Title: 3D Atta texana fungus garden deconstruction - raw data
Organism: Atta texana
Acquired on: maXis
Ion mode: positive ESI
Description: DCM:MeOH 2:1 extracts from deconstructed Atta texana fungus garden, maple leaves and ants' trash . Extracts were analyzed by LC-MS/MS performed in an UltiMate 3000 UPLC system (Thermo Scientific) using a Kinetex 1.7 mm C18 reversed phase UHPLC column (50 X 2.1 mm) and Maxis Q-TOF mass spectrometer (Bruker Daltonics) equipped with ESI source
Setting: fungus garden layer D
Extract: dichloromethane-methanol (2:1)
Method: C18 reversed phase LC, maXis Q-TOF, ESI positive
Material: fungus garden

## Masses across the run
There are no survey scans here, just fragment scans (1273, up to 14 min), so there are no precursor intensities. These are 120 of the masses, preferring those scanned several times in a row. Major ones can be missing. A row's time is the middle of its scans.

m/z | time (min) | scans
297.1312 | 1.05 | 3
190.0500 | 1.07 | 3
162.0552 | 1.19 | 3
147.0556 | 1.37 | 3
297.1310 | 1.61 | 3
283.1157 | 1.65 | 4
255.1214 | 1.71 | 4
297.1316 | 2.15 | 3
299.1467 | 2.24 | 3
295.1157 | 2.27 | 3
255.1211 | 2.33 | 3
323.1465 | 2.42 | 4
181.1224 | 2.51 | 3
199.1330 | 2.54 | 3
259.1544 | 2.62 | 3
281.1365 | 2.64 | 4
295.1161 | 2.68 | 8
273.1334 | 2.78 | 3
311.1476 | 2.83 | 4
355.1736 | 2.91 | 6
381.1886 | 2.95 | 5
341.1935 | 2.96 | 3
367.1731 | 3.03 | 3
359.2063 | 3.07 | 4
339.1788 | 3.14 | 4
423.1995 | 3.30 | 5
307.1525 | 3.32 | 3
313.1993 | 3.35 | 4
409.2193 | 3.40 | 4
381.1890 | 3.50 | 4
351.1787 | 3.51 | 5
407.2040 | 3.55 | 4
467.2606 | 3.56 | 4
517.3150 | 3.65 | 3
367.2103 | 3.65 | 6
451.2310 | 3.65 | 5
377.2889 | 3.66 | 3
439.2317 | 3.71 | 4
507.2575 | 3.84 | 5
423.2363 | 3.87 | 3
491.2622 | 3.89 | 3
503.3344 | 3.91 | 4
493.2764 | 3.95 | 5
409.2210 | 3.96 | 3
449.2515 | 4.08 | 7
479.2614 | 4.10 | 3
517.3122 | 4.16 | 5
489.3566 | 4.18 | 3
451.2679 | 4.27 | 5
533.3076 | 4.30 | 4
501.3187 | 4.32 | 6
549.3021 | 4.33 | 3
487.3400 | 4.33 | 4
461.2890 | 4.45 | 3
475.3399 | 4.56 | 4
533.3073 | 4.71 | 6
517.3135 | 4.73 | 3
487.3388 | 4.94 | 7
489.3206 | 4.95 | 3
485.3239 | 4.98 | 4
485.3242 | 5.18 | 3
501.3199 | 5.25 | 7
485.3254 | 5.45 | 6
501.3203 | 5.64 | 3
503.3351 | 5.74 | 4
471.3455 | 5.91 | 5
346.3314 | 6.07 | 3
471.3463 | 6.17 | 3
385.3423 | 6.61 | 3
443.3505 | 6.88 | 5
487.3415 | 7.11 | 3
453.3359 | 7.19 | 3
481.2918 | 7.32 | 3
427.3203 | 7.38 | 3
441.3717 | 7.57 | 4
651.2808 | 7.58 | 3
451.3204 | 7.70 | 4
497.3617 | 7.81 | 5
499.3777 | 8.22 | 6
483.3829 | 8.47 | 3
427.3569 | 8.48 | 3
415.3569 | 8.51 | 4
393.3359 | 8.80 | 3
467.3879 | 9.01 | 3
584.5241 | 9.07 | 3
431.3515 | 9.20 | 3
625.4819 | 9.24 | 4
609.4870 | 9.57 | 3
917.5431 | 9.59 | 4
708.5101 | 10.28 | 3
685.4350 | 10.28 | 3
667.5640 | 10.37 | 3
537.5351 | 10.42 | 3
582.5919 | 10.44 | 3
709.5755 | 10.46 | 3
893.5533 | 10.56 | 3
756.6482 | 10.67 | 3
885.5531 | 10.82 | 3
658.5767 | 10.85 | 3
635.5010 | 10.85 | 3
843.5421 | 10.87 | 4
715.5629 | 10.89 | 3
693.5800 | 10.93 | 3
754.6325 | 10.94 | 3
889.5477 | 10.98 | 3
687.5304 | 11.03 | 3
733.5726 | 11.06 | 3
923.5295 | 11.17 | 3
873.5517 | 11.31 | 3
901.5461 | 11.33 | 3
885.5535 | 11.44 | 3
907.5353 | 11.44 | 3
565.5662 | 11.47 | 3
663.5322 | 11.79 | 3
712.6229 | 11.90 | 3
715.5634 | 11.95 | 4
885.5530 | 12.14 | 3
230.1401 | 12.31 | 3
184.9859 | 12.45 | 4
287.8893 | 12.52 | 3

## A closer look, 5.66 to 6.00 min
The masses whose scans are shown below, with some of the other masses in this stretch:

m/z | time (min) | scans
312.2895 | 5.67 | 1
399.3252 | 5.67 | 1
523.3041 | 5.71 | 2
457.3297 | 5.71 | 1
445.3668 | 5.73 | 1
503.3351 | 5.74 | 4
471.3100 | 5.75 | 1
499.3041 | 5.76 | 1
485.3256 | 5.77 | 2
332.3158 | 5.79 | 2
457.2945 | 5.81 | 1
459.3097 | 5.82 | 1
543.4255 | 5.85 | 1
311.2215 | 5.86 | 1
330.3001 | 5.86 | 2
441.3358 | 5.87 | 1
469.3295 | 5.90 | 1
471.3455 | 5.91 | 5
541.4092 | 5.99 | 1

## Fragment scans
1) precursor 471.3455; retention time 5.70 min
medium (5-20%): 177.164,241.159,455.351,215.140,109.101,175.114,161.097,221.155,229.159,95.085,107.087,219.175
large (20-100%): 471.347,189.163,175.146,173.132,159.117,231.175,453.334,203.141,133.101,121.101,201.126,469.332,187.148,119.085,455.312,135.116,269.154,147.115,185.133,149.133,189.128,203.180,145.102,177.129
Ion formula C30H47O4+; adduct and structure open.
Assigned peaks: 471.347 C30H47O4+ precursor; 453.334 C30H45O3+ (loss of H2O); 269.154 C18H21O2+; 241.159 C17H21O+; 231.175 C16H23O+; 229.159 C16H21O+; 203.180 C15H23+; 201.126 C14H17O+; 189.163 C14H21+; 187.148 C14H19+; 185.133 C14H17+; 177.164 C13H21+; 173.132 C13H17+; 159.117 C12H15+; 149.133 C11H17+; 119.085 C9H11+; 109.101 C8H13+; 95.085 C7H11+

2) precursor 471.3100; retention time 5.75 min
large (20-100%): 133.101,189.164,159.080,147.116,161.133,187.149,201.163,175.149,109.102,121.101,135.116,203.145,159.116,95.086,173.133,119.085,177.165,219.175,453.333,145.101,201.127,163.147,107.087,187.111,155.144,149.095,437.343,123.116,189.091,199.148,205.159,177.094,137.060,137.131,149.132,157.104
C29H43O5+; most likely C29H42O5 as [M+H]+. No structure assigned.
Assigned peaks: 219.175 C15H23O+; 205.159 C14H21O+; 201.163 C15H21+; 201.127 C14H17O+; 199.148 C15H19+; 189.164 C14H21+; 189.091 C12H13O2+; 187.111 C13H15O+; 173.133 C13H17+; 163.147 C12H19+; 161.133 C12H17+; 159.116 C12H15+; 159.080 C11H11O+; 155.144 C10H19O+; 149.132 C11H17+; 137.060 C8H9O2+; 119.085 C9H11+; 109.102 C8H13+; 95.086 C7H11+

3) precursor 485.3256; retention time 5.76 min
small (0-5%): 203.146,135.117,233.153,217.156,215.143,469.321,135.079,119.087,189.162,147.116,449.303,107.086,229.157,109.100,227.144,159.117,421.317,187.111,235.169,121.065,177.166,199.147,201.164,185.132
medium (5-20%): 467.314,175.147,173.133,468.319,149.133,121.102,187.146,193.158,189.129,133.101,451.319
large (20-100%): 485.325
C30H45O5+; most likely C30H44O5 as [M+H]+. No structure assigned.
Assigned peaks: 485.325 C30H45O5+ precursor; 467.314 C30H43O4+ (loss of H2O); 449.303 C30H41O3+ (loss of 2 H2O); 235.169 C15H23O2+; 233.153 C15H21O2+; 215.143 C15H19O+; 201.164 C15H21+; 199.147 C15H19+; 193.158 C13H21O+; 187.111 C13H15O+; 185.132 C14H17+; 175.147 C13H19+; 173.133 C13H17+; 159.117 C12H15+; 149.133 C11H17+; 121.065 C8H9O+; 109.100 C8H13+; 107.086 C8H11+

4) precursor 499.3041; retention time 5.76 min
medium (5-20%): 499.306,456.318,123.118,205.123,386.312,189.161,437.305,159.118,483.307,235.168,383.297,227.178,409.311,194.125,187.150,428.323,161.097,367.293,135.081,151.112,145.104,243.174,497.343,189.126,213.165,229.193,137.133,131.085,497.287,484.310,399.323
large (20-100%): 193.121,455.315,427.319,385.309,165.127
Mass differences fit CO2 to 455.315. By mass alone: 151.112 C10H15O+, 135.081 C9H11O+, 131.085 C10H11+. Formula: undetermined. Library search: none.

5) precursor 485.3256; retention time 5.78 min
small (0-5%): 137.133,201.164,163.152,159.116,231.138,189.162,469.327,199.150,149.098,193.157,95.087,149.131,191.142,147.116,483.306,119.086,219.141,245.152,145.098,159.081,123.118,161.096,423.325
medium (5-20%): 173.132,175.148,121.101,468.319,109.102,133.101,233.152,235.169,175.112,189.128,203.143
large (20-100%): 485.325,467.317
Ion formula C30H45O5+; adduct and structure open.
Assigned peaks: 485.325 C30H45O5+ precursor; 467.317 C30H43O4+ (loss of H2O); 423.325 C29H43O2+ (loss of CH2O3); 235.169 C15H23O2+; 231.138 C15H19O2+; 203.143 C14H19O+; 201.164 C15H21+; 191.142 C13H19O+; 189.128 C13H17O+; 175.148 C13H19+; 175.112 C12H15O+; 173.132 C13H17+; 161.096 C11H13O+; 137.133 C10H17+; 119.086 C9H11+; 109.102 C8H13+

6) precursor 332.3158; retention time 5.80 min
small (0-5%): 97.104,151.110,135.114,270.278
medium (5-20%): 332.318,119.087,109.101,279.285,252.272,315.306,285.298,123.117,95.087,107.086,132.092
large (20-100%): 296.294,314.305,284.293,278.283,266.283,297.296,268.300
C19H42NO3+; most likely C19H41NO3 as [M+H]+. No structure assigned.
Assigned peaks: 332.318 C19H42NO3+ precursor; 314.305 C19H40NO2+ (loss of H2O); 296.294 C19H38NO+ (loss of 2 H2O); 278.283 C19H36N+ (loss of 3 H2O); 270.278 C17H36NO+ (loss of C2H6O2); 268.300 C18H38N+ (loss of CH2O2 + H2O); 266.283 C18H36N+; 123.117 C9H15+; 109.101 C8H13+; 107.086 C8H11+

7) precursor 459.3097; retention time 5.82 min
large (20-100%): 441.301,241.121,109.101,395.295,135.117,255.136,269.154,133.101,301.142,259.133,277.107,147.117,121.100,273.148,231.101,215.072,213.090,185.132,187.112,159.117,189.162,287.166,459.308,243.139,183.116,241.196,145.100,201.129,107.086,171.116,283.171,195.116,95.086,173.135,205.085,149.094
Best ion formula, uncertain: C28H43O5+.
Assigned peaks: 459.308 C28H43O5+ precursor; 441.301 C28H41O4+ (loss of H2O); 395.295 C27H39O2+ (loss of CH2O2 + H2O); 301.142 C18H21O4+ (loss of C10H22O); 277.107 C15H17O5+ (loss of C13H26); 273.148 C17H21O3+ (loss of C11H22O2); 269.154 C18H21O2+ (loss of C10H22O3); 259.133 C16H19O3+; 255.136 C17H19O2+; 241.196 C18H25+; 231.101 C14H15O3+; 213.090 C14H13O2+; 205.085 C12H13O3+; 195.116 C15H15+; 187.112 C13H15O+; 185.132 C14H17+; 183.116 C14H15+; 171.116 C13H15+; 159.117 C12H15+; 109.101 C8H13+; 95.086 C7H11+

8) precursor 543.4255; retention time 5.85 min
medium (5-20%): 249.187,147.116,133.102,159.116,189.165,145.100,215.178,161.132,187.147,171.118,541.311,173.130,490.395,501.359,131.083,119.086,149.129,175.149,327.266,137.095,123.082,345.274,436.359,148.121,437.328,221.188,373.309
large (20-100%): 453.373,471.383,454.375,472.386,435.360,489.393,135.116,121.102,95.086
Mass differences fit 3 H2O to 489.393. By mass alone: 161.132 C12H17+, 159.116 C12H15+, 119.086 C9H11+. Formula: undetermined. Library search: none.

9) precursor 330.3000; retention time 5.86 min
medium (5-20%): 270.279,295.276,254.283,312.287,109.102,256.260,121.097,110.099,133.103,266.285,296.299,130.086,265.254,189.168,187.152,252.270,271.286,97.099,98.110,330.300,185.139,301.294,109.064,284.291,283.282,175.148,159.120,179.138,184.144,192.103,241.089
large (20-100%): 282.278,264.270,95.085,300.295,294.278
Ion formula C19H40NO3+; adduct and structure open. A better scan would help confirm this.
Assigned peaks: 330.300 C19H40NO3+ precursor; 294.278 C19H36NO+ (loss of 2 H2O); 282.278 C18H36NO+ (loss of CH4O2); 270.279 C17H36NO+ (loss of C2H4O2); 266.285 C18H36N+ (loss of CH2O2 + H2O); 175.148 C13H19+; 130.086 C6H12NO2+; 109.102 C8H13+; 109.064 C7H9O+; 95.085 C7H11+

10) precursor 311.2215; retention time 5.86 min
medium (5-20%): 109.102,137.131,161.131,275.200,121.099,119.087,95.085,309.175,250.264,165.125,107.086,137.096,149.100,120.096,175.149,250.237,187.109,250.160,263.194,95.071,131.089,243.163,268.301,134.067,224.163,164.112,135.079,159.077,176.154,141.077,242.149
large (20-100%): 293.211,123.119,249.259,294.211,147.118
C18H31O4+; most likely C18H30O4 as [M+H]+. No structure assigned.
Assigned peaks: 293.211 C18H29O3+ (loss of H2O); 275.200 C18H27O2+ (loss of 2 H2O); 137.096 C9H13O+ (loss of C9H18O3); 135.079 C9H11O+ (loss of C9H20O3); 109.102 C8H13+; 107.086 C8H11+; 95.085 C7H11+

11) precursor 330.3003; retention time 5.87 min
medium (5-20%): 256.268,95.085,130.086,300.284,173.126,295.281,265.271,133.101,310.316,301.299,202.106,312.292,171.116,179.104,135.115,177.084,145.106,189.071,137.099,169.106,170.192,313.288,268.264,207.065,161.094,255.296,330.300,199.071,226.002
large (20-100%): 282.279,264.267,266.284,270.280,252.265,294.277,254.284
Ion formula C19H40NO3+; adduct and structure open.
Assigned peaks: 330.300 C19H40NO3+ precursor; 282.279 C18H36NO+ (loss of CH4O2); 270.280 C17H36NO+ (loss of C2H4O2); 268.264 C17H34NO+ (loss of C2H6O2); 266.284 C18H36N+ (loss of CH2O2 + H2O); 264.267 C18H34N+; 254.284 C17H36N+ (loss of C2H4O3); 130.086 C6H12NO2+; 95.085 C7H11+

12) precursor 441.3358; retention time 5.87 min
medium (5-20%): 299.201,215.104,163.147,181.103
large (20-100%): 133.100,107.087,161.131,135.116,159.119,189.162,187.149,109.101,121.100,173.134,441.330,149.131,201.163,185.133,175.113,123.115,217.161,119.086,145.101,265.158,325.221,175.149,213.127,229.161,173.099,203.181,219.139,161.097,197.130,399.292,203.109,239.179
Ion formula C29H45O3+; adduct and structure open.

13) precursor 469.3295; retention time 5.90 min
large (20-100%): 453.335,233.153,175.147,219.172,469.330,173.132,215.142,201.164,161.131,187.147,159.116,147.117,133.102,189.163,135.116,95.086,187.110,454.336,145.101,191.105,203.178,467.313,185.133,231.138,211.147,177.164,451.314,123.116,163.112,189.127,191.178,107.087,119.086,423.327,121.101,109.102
Ion formula C30H45O4+; adduct and structure open.
Assigned peaks: 469.330 C30H45O4+ precursor; 423.327 C29H43O2+ (loss of CH2O2); 233.153 C15H21O2+; 231.138 C15H19O2+; 215.142 C15H19O+; 211.147 C16H19+; 201.164 C15H21+; 191.178 C14H23+; 189.163 C14H21+; 189.127 C13H17O+; 187.147 C14H19+; 177.164 C13H21+; 173.132 C13H17+; 163.112 C11H15O+; 161.131 C12H17+; 159.116 C12H15+; 119.086 C9H11+; 109.102 C8H13+; 95.086 C7H11+

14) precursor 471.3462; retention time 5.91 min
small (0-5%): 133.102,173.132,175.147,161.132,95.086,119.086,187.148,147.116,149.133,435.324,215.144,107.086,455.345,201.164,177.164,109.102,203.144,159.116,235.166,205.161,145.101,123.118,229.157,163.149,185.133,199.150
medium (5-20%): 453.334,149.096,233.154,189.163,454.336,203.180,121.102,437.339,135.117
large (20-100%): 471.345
C30H47O4+; most likely C30H46O4 as [M+H]+. No structure assigned.
Assigned peaks: 471.345 C30H47O4+ precursor; 453.334 C30H45O3+ (loss of H2O); 435.324 C30H43O2+ (loss of 2 H2O); 233.154 C15H21O2+; 229.157 C16H21O+; 215.144 C15H19O+; 203.180 C15H23+; 201.164 C15H21+; 189.163 C14H21+; 187.148 C14H19+; 185.133 C14H17+; 177.164 C13H21+; 175.147 C13H19+; 173.132 C13H17+; 161.132 C12H17+; 159.116 C12H15+; 149.133 C11H17+; 149.096 C10H13O+; 119.086 C9H11+; 107.086 C8H11+; 95.086 C7H11+
Chance of each structure for C30H46O4 [M+H]+: enoxolone, CC1(C(=O)O)CCC2(C)CCC3(C)C(=CC(=O)C4C5(C)CCC(O)C(C)(C)C5CCC43C)C2C1, p=15%; C=C(C)C1CCC2(C(=O)O)CCC3(C)C(CCC4C5(C)CCC(=O)C(C)(C)C5C(O)CC43C)C12, p=14%; 11-Keto-beta-boswellic acid, CC1CCC2(C)CCC3(C)C(=CC(=O)C4C5(C)CCC(O)C(C)(C(=O)O)C5CCC43C)C2C1C, p=6%; not listed, p=65%

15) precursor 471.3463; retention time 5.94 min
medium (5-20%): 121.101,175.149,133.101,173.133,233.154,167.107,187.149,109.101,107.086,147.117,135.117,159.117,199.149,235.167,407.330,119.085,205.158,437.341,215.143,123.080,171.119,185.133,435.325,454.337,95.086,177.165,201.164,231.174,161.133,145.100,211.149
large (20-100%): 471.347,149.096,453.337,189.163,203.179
C30H47O4+; most likely C30H46O4 as [M+H]+. No structure assigned.
Assigned peaks: 471.347 C30H47O4+ precursor; 453.337 C30H45O3+ (loss of H2O); 435.325 C30H43O2+ (loss of 2 H2O); 407.330 C29H43O+ (loss of CH2O2 + H2O); 233.154 C15H21O2+; 231.174 C16H23O+; 215.143 C15H19O+; 211.149 C16H19+; 205.158 C14H21O+; 203.179 C15H23+; 201.164 C15H21+; 189.163 C14H21+; 185.133 C14H17+; 175.149 C13H19+; 173.133 C13H17+; 167.107 C10H15O2+; 161.133 C12H17+; 159.117 C12H15+; 149.096 C10H13O+; 123.080 C8H11O+; 119.085 C9H11+; 109.101 C8H13+; 107.086 C8H11+; 95.086 C7H11+
Chance of each structure for C30H46O4 [M+H]+: enoxolone, CC1(C(=O)O)CCC2(C)CCC3(C)C(=CC(=O)C4C5(C)CCC(O)C(C)(C)C5CCC43C)C2C1, p=15%; C=C(C)C1CCC2(C(=O)O)CCC3(C)C(CCC4C5(C)CCC(=O)C(C)(C)C5C(O)CC43C)C12, p=14%; 11-Keto-beta-boswellic acid, CC1CCC2(C)CCC3(C)C(=CC(=O)C4C5(C)CCC(O)C(C)(C(=O)O)C5CCC43C)C2C1C, p=6%; not listed, p=65%

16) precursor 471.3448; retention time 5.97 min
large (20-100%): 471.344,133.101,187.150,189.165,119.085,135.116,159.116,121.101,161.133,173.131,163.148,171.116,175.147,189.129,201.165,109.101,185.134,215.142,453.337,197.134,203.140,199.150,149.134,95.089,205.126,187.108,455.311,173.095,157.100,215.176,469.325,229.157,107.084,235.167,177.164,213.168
Ion formula C30H47O4+; adduct and structure open.

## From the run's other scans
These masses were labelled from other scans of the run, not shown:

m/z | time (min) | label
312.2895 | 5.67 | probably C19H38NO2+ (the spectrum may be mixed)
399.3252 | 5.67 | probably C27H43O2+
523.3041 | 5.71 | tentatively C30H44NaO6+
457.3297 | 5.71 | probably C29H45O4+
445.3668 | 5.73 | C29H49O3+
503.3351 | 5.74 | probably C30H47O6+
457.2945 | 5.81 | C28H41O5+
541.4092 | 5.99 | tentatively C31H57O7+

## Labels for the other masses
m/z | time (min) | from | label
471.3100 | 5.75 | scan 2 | probably C29H42O5 [M+H]+
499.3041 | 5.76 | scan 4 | no label
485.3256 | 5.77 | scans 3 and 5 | probably C30H44O5 [M+H]+
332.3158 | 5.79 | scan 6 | probably C19H41NO3 [M+H]+
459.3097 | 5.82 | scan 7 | tentatively C28H43O5+
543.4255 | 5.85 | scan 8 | no label
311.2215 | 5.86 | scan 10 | probably C18H30O4 [M+H]+
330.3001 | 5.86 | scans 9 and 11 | probably C19H40NO3+
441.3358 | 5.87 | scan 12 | probably C29H45O3+
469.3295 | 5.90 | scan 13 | C30H45O4+
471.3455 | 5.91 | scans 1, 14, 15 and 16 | probably C30H46O4 [M+H]+